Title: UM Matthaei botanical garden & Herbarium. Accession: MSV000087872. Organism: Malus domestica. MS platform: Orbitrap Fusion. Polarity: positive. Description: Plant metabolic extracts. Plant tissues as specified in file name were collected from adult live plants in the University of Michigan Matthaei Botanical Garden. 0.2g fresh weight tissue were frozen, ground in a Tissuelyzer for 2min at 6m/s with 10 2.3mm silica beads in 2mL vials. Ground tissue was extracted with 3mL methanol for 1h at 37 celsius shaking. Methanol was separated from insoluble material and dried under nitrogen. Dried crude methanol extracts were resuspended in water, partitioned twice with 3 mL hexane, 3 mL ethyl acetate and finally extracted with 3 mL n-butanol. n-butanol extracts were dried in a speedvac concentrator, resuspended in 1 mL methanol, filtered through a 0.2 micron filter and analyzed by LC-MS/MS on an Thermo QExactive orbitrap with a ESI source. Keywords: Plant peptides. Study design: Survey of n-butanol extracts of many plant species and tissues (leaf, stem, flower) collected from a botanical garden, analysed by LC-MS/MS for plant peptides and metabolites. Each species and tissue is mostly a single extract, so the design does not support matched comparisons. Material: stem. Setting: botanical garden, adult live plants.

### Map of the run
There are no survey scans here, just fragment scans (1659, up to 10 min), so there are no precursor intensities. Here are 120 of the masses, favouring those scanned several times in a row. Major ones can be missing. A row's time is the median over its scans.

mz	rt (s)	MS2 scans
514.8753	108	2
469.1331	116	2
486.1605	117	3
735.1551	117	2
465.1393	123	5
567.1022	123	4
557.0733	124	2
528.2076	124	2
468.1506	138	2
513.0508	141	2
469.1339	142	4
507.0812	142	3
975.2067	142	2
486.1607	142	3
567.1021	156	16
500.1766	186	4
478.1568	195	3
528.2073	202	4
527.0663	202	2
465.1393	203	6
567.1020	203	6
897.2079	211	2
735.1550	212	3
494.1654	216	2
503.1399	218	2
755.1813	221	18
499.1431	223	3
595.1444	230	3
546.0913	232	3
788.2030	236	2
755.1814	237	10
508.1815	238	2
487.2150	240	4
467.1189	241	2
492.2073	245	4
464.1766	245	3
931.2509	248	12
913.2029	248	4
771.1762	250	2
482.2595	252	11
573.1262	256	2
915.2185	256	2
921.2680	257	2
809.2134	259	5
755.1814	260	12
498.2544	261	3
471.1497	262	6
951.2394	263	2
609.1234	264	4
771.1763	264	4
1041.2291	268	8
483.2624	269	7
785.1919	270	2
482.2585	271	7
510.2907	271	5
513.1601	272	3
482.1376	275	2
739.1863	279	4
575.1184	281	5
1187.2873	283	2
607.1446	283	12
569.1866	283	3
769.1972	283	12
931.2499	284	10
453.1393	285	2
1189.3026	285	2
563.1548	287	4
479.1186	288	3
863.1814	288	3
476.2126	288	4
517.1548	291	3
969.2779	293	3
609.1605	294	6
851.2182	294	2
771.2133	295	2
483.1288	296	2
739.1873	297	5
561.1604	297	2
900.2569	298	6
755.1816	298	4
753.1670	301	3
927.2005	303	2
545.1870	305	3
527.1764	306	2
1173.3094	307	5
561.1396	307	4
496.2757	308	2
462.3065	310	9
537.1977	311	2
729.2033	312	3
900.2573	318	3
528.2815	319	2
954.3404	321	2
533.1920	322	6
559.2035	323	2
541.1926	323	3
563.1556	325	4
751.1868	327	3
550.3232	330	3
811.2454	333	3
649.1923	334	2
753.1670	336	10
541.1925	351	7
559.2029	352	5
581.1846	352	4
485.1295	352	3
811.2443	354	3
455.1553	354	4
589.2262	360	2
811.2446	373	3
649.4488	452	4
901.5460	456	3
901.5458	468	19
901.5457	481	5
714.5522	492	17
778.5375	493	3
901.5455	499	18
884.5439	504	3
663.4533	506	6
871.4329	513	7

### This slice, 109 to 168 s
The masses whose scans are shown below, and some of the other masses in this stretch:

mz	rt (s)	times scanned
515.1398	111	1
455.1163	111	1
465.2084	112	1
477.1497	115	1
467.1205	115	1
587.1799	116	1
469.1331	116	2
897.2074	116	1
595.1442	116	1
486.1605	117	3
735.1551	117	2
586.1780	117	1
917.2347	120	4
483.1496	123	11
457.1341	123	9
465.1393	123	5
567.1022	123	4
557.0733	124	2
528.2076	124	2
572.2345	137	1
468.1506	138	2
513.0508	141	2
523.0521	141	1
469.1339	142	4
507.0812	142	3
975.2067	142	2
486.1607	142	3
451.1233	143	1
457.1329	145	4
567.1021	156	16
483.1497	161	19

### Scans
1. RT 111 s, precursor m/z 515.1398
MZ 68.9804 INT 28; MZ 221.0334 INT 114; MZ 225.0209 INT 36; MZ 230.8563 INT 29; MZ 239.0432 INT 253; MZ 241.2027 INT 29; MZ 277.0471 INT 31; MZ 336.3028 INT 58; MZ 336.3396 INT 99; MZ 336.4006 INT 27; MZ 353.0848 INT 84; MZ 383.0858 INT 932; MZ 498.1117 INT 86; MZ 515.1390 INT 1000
Best ion formula, uncertain: C22H27O14+. This ion alone may not settle the call. Much of the strong signal is not assigned to this ion.

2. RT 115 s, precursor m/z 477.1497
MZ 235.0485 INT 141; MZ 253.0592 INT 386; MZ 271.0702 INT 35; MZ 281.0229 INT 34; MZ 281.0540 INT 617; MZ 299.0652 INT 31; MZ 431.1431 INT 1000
C22H25N2O10+ fits the precursor's mass; [M+H]+ of C22H24N2O10. Structure not assigned.
Assigned peaks:
431.1431 C21H23N2O8+ loss of CH2O2
281.0540 C12H11NO7+•
253.0592 C11H11NO6+•
235.0485 C11H9NO5+•

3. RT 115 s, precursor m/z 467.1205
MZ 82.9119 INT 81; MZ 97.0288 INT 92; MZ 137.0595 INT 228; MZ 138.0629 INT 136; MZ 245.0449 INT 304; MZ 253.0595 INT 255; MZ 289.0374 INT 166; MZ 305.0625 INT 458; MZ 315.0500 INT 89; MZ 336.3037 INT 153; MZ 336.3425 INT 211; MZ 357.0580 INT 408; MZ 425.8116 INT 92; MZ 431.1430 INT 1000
Losses from the precursor: HCl to 431.1430. Low-mass fragments fit 97.0288 C5H5O2+. Formula: undetermined. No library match.

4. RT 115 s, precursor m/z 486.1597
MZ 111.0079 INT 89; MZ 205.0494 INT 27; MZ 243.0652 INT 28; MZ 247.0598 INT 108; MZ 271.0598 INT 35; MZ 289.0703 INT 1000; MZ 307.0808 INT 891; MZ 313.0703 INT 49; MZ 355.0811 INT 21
Ion C21H28NO12+, likely [M+NH4]+ of C21H24O12; structure open.
Assigned peaks:
307.0808 C15H15O7+
289.0703 C15H13O6+
247.0598 C13H11O5+
111.0079 C5H3O3+
Chance of each structure for C21H24O12 [M+NH4]+:
17% O=C(O)CCc1cc(O)c(O)cc1-c1c(O)cc(O)cc1OC1OC(CO)C(O)C(O)C1O
83% not listed

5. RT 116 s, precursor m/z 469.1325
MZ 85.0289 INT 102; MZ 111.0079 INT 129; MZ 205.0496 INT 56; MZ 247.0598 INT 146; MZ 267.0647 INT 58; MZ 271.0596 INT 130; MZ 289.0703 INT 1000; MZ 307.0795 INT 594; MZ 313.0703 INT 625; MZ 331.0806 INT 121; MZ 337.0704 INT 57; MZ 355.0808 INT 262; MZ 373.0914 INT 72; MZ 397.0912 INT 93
Appears at about the same time as scan 4, and the two masses fit one molecule, C21H24O12, as [M+NH4]+ there and [M+H]+ here. That would make the ion C21H25O12+.
Assigned peaks:
397.0912 C21H17O8+
373.0914 C19H17O8+
355.0808 C19H15O7+
337.0704 C19H13O6+
331.0806 C17H15O7+
289.0703 C15H13O6+
271.0596 C15H11O5+
247.0598 C13H11O5+
205.0496 C11H9O4+
111.0079 C5H3O3+
85.0289 C4H5O2+

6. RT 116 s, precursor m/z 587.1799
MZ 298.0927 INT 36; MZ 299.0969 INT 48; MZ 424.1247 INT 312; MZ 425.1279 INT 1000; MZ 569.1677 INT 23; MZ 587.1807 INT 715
Losses from the precursor: C6H10O5 to 425.1279. Formula candidates: C24H29F2N4O11+ 0.14. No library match.

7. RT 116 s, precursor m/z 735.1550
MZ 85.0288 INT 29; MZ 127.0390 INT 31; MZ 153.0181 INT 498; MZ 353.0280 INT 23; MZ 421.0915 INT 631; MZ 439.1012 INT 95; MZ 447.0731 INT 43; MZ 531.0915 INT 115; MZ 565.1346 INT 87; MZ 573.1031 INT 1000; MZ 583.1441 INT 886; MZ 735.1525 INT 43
Ion C36H31O17+, likely [M+H]+ of C36H30O17; structure open.
Assigned peaks:
735.1525 C36H31O17+ precursor
583.1441 C29H27O13+
573.1031 C30H21O12+
565.1346 C29H25O12+
531.0915 C28H19O11+
447.0731 C24H15O9+
439.1012 C23H19O9+
421.0915 C23H17O8+
153.0181 C7H5O4+

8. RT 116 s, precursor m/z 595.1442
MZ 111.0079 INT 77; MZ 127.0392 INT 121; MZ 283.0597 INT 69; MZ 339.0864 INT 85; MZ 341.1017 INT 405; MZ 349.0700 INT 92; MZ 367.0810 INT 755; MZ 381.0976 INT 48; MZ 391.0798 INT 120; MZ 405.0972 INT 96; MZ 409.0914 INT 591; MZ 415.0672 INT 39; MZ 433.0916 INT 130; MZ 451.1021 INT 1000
Composition C30H27O13+; not identified further.
Assigned peaks:
451.1021 C24H19O9+
433.0916 C24H17O8+
409.0914 C22H17O8+
405.0972 C23H17O7+
391.0798 C22H15O7+
381.0976 C21H17O7+
367.0810 C20H15O7+
349.0700 C20H13O6+
341.1017 C19H17O6+
339.0864 C19H15O6+
283.0597 C16H11O5+
127.0392 C6H7O3+
111.0079 C5H3O3+

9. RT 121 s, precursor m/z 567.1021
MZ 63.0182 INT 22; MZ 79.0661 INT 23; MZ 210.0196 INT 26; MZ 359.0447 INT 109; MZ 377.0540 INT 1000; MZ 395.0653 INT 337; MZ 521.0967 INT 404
Losses from the precursor: CH2O2 to 521.0967. Formula candidates: C30H19N2O10+ 0.16. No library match.

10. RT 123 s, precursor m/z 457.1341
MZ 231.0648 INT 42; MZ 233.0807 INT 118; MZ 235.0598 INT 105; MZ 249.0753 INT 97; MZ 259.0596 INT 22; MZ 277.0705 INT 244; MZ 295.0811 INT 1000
Composition C20H25O12+; not identified further.
Assigned peaks:
295.0811 C14H15O7+
277.0705 C14H13O6+
249.0753 C13H13O5+
235.0598 C12H11O5+
233.0807 C13H13O4+
231.0648 C13H11O4+

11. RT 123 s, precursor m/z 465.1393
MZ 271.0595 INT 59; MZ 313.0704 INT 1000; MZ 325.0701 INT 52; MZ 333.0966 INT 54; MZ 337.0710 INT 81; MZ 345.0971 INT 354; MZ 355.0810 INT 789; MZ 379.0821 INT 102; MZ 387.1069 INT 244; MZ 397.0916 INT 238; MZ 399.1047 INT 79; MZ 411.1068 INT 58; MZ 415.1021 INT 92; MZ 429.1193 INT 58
Composition C22H25O11+; not identified further.
Assigned peaks:
429.1193 C22H21O9+ loss of 2 H2O
415.1021 C21H19O9+
411.1068 C22H19O8+ loss of 3 H2O
397.0916 C21H17O8+
387.1069 C20H19O8+ loss of C2H6O3
379.0821 C21H15O7+
355.0810 C19H15O7+
345.0971 C18H17O7+
337.0710 C19H13O6+
333.0966 C17H17O7+
313.0704 C17H13O6+
271.0595 C15H11O5+

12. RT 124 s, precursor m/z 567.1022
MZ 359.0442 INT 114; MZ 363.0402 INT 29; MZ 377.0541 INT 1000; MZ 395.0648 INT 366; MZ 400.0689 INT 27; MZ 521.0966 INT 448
Losses from the precursor: CH2O2 to 521.0966. Formula candidates: C30H19N2O10+ 0.17. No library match.

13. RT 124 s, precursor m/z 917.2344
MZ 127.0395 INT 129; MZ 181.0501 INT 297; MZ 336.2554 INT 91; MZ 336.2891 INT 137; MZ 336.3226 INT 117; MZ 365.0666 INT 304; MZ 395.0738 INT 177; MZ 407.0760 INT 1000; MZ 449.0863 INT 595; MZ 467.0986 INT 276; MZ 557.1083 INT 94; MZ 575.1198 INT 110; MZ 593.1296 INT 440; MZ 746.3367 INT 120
Ion C42H45O23+, likely [M+H]+ of C42H44O23; structure open.
Assigned peaks:
593.1296 C30H25O13+
575.1198 C30H23O12+
557.1083 C30H21O11+
467.0986 C24H19O10+
449.0863 C24H17O9+
407.0760 C22H15O8+
365.0666 C20H13O7+
181.0501 C9H9O4+
127.0395 C6H7O3+

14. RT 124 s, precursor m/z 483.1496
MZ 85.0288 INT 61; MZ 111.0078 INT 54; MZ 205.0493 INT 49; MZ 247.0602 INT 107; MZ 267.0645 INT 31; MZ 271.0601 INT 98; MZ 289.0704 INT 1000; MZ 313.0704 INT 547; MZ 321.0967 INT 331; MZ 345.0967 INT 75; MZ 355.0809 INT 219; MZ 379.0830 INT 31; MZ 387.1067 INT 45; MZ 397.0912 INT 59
Ion C22H27O12+, likely [M+H]+ of C22H26O12; structure open.
Assigned peaks:
397.0912 C21H17O8+
387.1067 C20H19O8+
355.0809 C19H15O7+
345.0967 C18H17O7+
321.0967 C16H17O7+
289.0704 C15H13O6+
271.0601 C15H11O5+
247.0602 C13H11O5+
205.0493 C11H9O4+
111.0078 C5H3O3+
85.0288 C4H5O2+

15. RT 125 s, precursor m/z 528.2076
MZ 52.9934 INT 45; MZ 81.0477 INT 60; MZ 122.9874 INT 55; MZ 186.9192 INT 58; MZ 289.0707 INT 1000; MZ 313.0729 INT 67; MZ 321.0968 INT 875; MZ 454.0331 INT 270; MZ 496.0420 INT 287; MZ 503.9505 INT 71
Composition C24H34NO12+; not identified further. A better scan would help confirm this.
Assigned peaks:
321.0968 C16H17O7+
289.0707 C15H13O6+

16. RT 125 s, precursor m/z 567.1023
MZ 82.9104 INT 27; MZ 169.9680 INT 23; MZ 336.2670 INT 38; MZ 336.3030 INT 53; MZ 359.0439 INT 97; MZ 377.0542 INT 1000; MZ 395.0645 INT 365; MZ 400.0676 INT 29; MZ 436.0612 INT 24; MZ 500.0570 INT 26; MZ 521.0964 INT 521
Losses from the precursor: CH2O2 to 521.0964. Formula candidates: C30H19N2O10+ 0.32. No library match.

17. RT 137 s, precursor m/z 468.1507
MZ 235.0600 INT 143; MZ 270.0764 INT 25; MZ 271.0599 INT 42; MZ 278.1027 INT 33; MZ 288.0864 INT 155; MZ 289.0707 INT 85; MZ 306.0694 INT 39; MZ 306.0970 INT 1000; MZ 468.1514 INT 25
Best ion formula, uncertain: C21H26NO11+.
Assigned peaks:
468.1514 C21H26NO11+ precursor
306.0970 C15H16NO6+
289.0707 C15H13O6+
288.0864 C15H14NO5+
271.0599 C15H11O5+
235.0600 C12H11O5+

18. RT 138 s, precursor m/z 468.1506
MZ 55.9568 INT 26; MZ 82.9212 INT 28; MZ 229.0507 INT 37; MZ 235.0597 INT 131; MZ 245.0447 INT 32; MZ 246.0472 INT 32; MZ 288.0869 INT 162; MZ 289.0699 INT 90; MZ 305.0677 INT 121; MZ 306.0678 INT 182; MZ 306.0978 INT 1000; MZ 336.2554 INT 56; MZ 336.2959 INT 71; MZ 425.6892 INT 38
Best ion formula, uncertain: C21H26NO11+.
Assigned peaks:
306.0978 C15H16NO6+
305.0677 C18H11NO4+•
289.0699 C15H13O6+
288.0869 C15H14NO5+
235.0597 C12H11O5+

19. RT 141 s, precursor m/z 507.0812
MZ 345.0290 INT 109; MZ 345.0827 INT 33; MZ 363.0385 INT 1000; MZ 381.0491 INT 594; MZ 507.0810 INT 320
Losses from the precursor: C6H10O5 to 345.0290. Formula candidates: C20H19N4O10S+ 0.17. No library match.

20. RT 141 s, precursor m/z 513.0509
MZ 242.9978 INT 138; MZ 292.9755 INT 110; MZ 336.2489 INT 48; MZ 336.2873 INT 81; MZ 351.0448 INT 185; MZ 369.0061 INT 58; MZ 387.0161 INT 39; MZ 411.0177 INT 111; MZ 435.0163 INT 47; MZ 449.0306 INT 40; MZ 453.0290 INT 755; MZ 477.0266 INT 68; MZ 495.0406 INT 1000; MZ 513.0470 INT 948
Losses from the precursor: H2O to 495.0406, C2H4O2 to 453.0290. Formula: undetermined. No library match.

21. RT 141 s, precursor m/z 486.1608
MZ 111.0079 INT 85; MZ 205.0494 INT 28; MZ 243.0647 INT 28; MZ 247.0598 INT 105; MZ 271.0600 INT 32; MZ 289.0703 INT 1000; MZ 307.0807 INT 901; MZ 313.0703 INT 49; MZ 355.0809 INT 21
Ion C21H28NO12+, likely [M+NH4]+ of C21H24O12; structure open.
Assigned peaks:
307.0807 C15H15O7+
289.0703 C15H13O6+
247.0598 C13H11O5+
111.0079 C5H3O3+
Chance of each structure for C21H24O12 [M+NH4]+:
17% O=C(O)CCc1cc(O)c(O)cc1-c1c(O)cc(O)cc1OC1OC(CO)C(O)C(O)C1O
83% not listed

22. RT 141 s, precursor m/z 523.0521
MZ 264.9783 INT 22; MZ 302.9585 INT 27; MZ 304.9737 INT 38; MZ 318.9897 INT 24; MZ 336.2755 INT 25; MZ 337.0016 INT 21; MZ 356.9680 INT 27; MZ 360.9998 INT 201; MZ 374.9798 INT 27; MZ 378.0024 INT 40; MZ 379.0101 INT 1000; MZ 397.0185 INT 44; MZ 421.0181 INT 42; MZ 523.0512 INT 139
Losses from the precursor: C6H10O5 to 360.9998. Formula candidates: C20H20NaO13S+ 0.45. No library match.

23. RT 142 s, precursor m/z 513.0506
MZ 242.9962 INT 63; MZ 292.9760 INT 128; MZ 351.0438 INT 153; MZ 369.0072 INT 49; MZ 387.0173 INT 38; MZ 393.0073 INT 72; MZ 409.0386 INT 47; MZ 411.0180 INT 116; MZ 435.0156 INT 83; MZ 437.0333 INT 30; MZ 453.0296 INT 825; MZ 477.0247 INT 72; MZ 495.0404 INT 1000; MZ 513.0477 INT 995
Losses from the precursor: H2O to 495.0404, C2H4O2 to 453.0296. Formula: undetermined. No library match.

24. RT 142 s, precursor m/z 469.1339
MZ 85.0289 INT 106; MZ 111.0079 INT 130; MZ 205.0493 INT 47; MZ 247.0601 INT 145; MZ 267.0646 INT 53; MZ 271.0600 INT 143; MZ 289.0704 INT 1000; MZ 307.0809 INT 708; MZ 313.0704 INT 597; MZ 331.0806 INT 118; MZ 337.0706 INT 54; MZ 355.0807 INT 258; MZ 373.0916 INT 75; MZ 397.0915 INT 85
Appears at about the same time as scan 21, and together they fit one molecule, C21H24O12, as [M+NH4]+ there and [M+H]+ here. That would make the ion C21H25O12+.
Assigned peaks:
397.0915 C21H17O8+
373.0916 C19H17O8+
355.0807 C19H15O7+
337.0706 C19H13O6+
331.0806 C17H15O7+
307.0809 C15H15O7+
289.0704 C15H13O6+
271.0600 C15H11O5+
247.0601 C13H11O5+
205.0493 C11H9O4+
111.0079 C5H3O3+
85.0289 C4H5O2+

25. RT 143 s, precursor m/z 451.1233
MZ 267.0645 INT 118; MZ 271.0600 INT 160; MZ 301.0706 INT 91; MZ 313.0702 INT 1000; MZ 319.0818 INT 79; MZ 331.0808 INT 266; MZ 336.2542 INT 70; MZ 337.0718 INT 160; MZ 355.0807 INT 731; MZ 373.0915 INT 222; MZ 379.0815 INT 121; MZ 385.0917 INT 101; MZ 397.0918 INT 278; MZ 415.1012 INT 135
Ion C21H23O11+, likely [M+H]+ of C21H22O11; structure open.
Assigned peaks:
415.1012 C21H19O9+ loss of 2 H2O
397.0918 C21H17O8+ loss of 3 H2O
385.0917 C20H17O8+
379.0815 C21H15O7+
373.0915 C19H17O8+ loss of C2H6O3
355.0807 C19H15O7+
337.0718 C19H13O6+
331.0808 C17H15O7+
319.0818 C16H15O7+
313.0702 C17H13O6+
301.0706 C16H13O6+
271.0600 C15H11O5+
267.0645 C16H11O4+

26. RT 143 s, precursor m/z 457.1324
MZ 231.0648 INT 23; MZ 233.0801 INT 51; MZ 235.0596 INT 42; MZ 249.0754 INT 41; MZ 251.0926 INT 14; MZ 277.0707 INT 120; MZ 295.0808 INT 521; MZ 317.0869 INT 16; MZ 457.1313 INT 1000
Losses from the precursor: C6H10O5 to 295.0808, C6H12O6 to 277.0707. Formula candidates: C20H25O12+ 0.58. Under C20H25O12+: fragments: 295.0808 C14H15O7+, 277.0707 C14H13O6+, 249.0754 C13H13O5+, 235.0596 C12H11O5+, 233.0801 C13H13O4+, 231.0648 C13H11O4+. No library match.

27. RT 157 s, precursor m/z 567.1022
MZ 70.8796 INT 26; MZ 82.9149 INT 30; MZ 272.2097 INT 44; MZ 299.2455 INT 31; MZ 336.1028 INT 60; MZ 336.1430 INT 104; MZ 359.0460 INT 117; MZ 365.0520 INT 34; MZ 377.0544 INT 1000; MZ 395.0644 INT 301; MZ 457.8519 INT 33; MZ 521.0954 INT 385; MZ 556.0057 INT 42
Losses from the precursor: CH2O2 to 521.0954. Formula candidates: C22H23N4O12S+ 0.35; C27H25ClNaO10+ 0.15; C24H24ClN2O12+ 0.09. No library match.

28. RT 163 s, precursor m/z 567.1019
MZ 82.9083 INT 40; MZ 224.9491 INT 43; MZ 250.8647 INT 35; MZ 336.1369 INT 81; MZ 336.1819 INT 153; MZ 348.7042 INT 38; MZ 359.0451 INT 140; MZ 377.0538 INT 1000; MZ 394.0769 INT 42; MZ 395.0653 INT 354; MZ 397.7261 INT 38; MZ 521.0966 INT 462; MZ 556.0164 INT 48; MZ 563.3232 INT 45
Losses from the precursor: CH2O2 to 521.0966. Formula candidates: C24H24ClN2O12+ 0.10. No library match.

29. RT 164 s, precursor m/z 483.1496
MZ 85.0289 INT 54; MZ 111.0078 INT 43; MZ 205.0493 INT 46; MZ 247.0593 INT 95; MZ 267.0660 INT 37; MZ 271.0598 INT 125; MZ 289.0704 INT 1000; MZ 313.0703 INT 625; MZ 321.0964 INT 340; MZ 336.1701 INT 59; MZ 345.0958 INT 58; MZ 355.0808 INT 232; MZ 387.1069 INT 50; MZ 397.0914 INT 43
Ion C22H27O12+, likely [M+H]+ of C22H26O12; structure open.
Assigned peaks:
397.0914 C21H17O8+
387.1069 C20H19O8+
355.0808 C19H15O7+
345.0958 C18H17O7+
321.0964 C16H17O7+
289.0704 C15H13O6+
271.0598 C15H11O5+
247.0593 C13H11O5+
205.0493 C11H9O4+
111.0078 C5H3O3+
85.0289 C4H5O2+

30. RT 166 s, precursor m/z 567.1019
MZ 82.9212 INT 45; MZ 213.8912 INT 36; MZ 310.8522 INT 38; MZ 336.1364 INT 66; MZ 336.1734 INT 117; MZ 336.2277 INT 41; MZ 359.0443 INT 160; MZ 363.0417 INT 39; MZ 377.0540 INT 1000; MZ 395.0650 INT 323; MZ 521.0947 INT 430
Formula candidates: C24H24ClN2O12+ 0.15. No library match.

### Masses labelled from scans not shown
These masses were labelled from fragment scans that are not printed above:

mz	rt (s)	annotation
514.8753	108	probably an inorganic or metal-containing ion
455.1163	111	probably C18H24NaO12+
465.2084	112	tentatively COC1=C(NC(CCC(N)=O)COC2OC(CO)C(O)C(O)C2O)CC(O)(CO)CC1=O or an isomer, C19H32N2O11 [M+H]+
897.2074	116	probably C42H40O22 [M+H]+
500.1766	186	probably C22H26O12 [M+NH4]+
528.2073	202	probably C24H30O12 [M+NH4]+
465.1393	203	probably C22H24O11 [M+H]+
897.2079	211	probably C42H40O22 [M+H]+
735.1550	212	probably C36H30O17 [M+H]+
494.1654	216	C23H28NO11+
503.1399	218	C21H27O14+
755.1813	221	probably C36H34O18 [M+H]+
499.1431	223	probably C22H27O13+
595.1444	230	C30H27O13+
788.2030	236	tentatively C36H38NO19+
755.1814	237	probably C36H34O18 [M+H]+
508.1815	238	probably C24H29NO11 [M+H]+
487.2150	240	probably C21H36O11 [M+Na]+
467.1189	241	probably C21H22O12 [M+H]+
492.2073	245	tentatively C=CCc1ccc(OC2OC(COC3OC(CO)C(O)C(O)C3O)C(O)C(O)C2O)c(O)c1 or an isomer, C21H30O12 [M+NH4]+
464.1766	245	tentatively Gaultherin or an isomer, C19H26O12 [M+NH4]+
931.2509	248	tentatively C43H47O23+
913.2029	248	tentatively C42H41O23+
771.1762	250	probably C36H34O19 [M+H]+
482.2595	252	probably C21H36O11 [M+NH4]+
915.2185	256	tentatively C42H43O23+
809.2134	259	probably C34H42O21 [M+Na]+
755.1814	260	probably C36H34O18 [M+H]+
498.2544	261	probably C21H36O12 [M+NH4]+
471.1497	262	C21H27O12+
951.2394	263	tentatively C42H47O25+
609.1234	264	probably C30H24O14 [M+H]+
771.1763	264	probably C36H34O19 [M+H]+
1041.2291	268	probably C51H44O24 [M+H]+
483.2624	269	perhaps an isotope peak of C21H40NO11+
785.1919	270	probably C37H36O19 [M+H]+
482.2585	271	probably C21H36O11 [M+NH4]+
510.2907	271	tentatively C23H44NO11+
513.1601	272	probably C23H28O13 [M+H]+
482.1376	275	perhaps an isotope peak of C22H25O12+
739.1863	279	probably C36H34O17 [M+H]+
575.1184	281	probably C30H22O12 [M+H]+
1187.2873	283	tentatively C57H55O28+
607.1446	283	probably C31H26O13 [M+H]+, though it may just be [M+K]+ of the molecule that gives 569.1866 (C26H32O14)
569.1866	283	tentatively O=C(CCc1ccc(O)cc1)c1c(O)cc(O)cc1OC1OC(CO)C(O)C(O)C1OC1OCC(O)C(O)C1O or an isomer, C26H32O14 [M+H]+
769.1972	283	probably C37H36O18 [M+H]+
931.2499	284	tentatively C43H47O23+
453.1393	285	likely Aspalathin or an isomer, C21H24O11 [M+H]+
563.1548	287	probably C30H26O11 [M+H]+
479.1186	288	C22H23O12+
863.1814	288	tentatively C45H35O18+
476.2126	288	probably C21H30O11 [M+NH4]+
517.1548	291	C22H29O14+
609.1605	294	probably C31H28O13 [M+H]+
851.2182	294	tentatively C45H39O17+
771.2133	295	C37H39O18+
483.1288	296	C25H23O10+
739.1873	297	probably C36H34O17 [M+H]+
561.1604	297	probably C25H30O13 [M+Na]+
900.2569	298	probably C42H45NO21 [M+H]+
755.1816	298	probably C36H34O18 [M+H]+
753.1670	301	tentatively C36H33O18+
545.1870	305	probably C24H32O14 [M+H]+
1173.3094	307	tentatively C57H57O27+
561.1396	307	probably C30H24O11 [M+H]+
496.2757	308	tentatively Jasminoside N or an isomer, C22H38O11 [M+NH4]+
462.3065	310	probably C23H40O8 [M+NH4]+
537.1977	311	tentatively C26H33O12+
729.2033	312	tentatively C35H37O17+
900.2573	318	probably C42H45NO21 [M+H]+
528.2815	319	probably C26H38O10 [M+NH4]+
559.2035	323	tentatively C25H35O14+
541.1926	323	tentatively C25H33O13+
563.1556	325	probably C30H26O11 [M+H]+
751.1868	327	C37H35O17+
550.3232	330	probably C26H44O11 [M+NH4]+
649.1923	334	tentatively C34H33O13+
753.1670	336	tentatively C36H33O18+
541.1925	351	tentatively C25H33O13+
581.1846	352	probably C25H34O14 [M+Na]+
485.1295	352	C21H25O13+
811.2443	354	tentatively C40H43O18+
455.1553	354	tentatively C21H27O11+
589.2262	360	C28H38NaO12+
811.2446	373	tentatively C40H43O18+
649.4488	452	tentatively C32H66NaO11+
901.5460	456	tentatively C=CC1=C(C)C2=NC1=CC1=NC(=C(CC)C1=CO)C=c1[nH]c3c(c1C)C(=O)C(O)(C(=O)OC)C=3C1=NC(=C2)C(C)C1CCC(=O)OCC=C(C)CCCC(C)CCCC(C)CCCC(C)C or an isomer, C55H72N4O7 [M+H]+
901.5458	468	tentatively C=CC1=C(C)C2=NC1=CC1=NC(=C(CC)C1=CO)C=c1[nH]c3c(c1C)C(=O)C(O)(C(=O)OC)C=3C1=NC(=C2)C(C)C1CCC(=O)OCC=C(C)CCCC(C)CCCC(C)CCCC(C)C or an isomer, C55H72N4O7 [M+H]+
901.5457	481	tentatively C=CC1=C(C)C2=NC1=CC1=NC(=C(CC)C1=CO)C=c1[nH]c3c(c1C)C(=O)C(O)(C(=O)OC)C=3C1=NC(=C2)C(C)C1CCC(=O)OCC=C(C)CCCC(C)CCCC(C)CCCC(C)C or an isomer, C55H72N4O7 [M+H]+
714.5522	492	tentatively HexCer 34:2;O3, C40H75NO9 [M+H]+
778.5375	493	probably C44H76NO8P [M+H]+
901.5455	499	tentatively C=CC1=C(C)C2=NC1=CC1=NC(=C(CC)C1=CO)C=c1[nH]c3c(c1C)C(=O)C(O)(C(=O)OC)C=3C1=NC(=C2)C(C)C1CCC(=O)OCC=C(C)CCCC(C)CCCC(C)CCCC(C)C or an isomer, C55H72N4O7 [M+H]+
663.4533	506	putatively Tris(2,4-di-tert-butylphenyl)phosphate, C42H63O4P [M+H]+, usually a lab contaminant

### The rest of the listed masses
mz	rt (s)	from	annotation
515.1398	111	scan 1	tentatively C22H27O14+ (the spectrum may be mixed)
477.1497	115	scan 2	probably C22H24N2O10 [M+H]+
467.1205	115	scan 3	unknown
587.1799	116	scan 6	unknown
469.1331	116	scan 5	probably C21H24O12 [M+H]+
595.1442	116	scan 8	C30H27O13+
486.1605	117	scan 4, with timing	probably [M+NH4]+ of the molecule that gives 469.1331 (C21H24O12)
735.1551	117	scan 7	probably C36H30O17 [M+H]+
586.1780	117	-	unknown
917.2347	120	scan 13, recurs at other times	probably C42H44O23 [M+H]+ (perhaps background, or a peak's tail)
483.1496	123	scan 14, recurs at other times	probably C22H26O12 [M+H]+ (perhaps background, or a peak's tail)
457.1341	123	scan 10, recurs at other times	C20H25O12+ (perhaps background, or a peak's tail)
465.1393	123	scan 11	C22H25O11+
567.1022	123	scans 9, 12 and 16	unknown
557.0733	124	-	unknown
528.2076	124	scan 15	probably C24H34NO12+
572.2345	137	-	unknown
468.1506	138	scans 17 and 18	tentatively C21H26NO11+
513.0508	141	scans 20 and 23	unknown
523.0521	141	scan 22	unknown
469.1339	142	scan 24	probably C21H24O12 [M+H]+
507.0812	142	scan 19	unknown
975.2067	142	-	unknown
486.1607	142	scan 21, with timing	probably [M+NH4]+ of the molecule that gives 469.1339 (C21H24O12)
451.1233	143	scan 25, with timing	probably [M+H-H2O]+ of the molecule that gives 469.1339 (C21H24O12)
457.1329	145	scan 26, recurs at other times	unknown (perhaps background, or a peak's tail)
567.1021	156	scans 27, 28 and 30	unknown
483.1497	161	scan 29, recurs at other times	probably C22H26O12 [M+H]+ (perhaps background, or a peak's tail)
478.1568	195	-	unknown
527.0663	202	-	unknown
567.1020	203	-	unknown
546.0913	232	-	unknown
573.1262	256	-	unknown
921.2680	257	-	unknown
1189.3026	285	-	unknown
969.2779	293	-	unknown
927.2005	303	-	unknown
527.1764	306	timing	probably [M+H-H2O]+ of the molecule that gives 545.1870 (C24H32O14)
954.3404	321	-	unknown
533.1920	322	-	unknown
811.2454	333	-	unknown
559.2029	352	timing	probably [M+H]+ of the molecule that gives 581.1846 (C25H34O14)
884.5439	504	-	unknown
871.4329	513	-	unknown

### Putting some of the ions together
- At 116 s, 2 masses probably come from one molecule, C21H24O12: 469.1331 [M+H]+ and 486.1605 [M+NH4]+.
- At 142 s, 3 masses probably come from one molecule, C21H24O12: 469.1339 [M+H]+, 486.1607 [M+NH4]+ and 451.1233 [M+H-H2O]+.
- At 305 s, 2 masses probably come from one molecule, C24H32O14: 545.1870 [M+H]+ and 527.1764 [M+H-H2O]+.
- At 352 s, 2 masses probably come from one molecule, C25H34O14: 581.1846 [M+Na]+ and 559.2029 [M+H]+.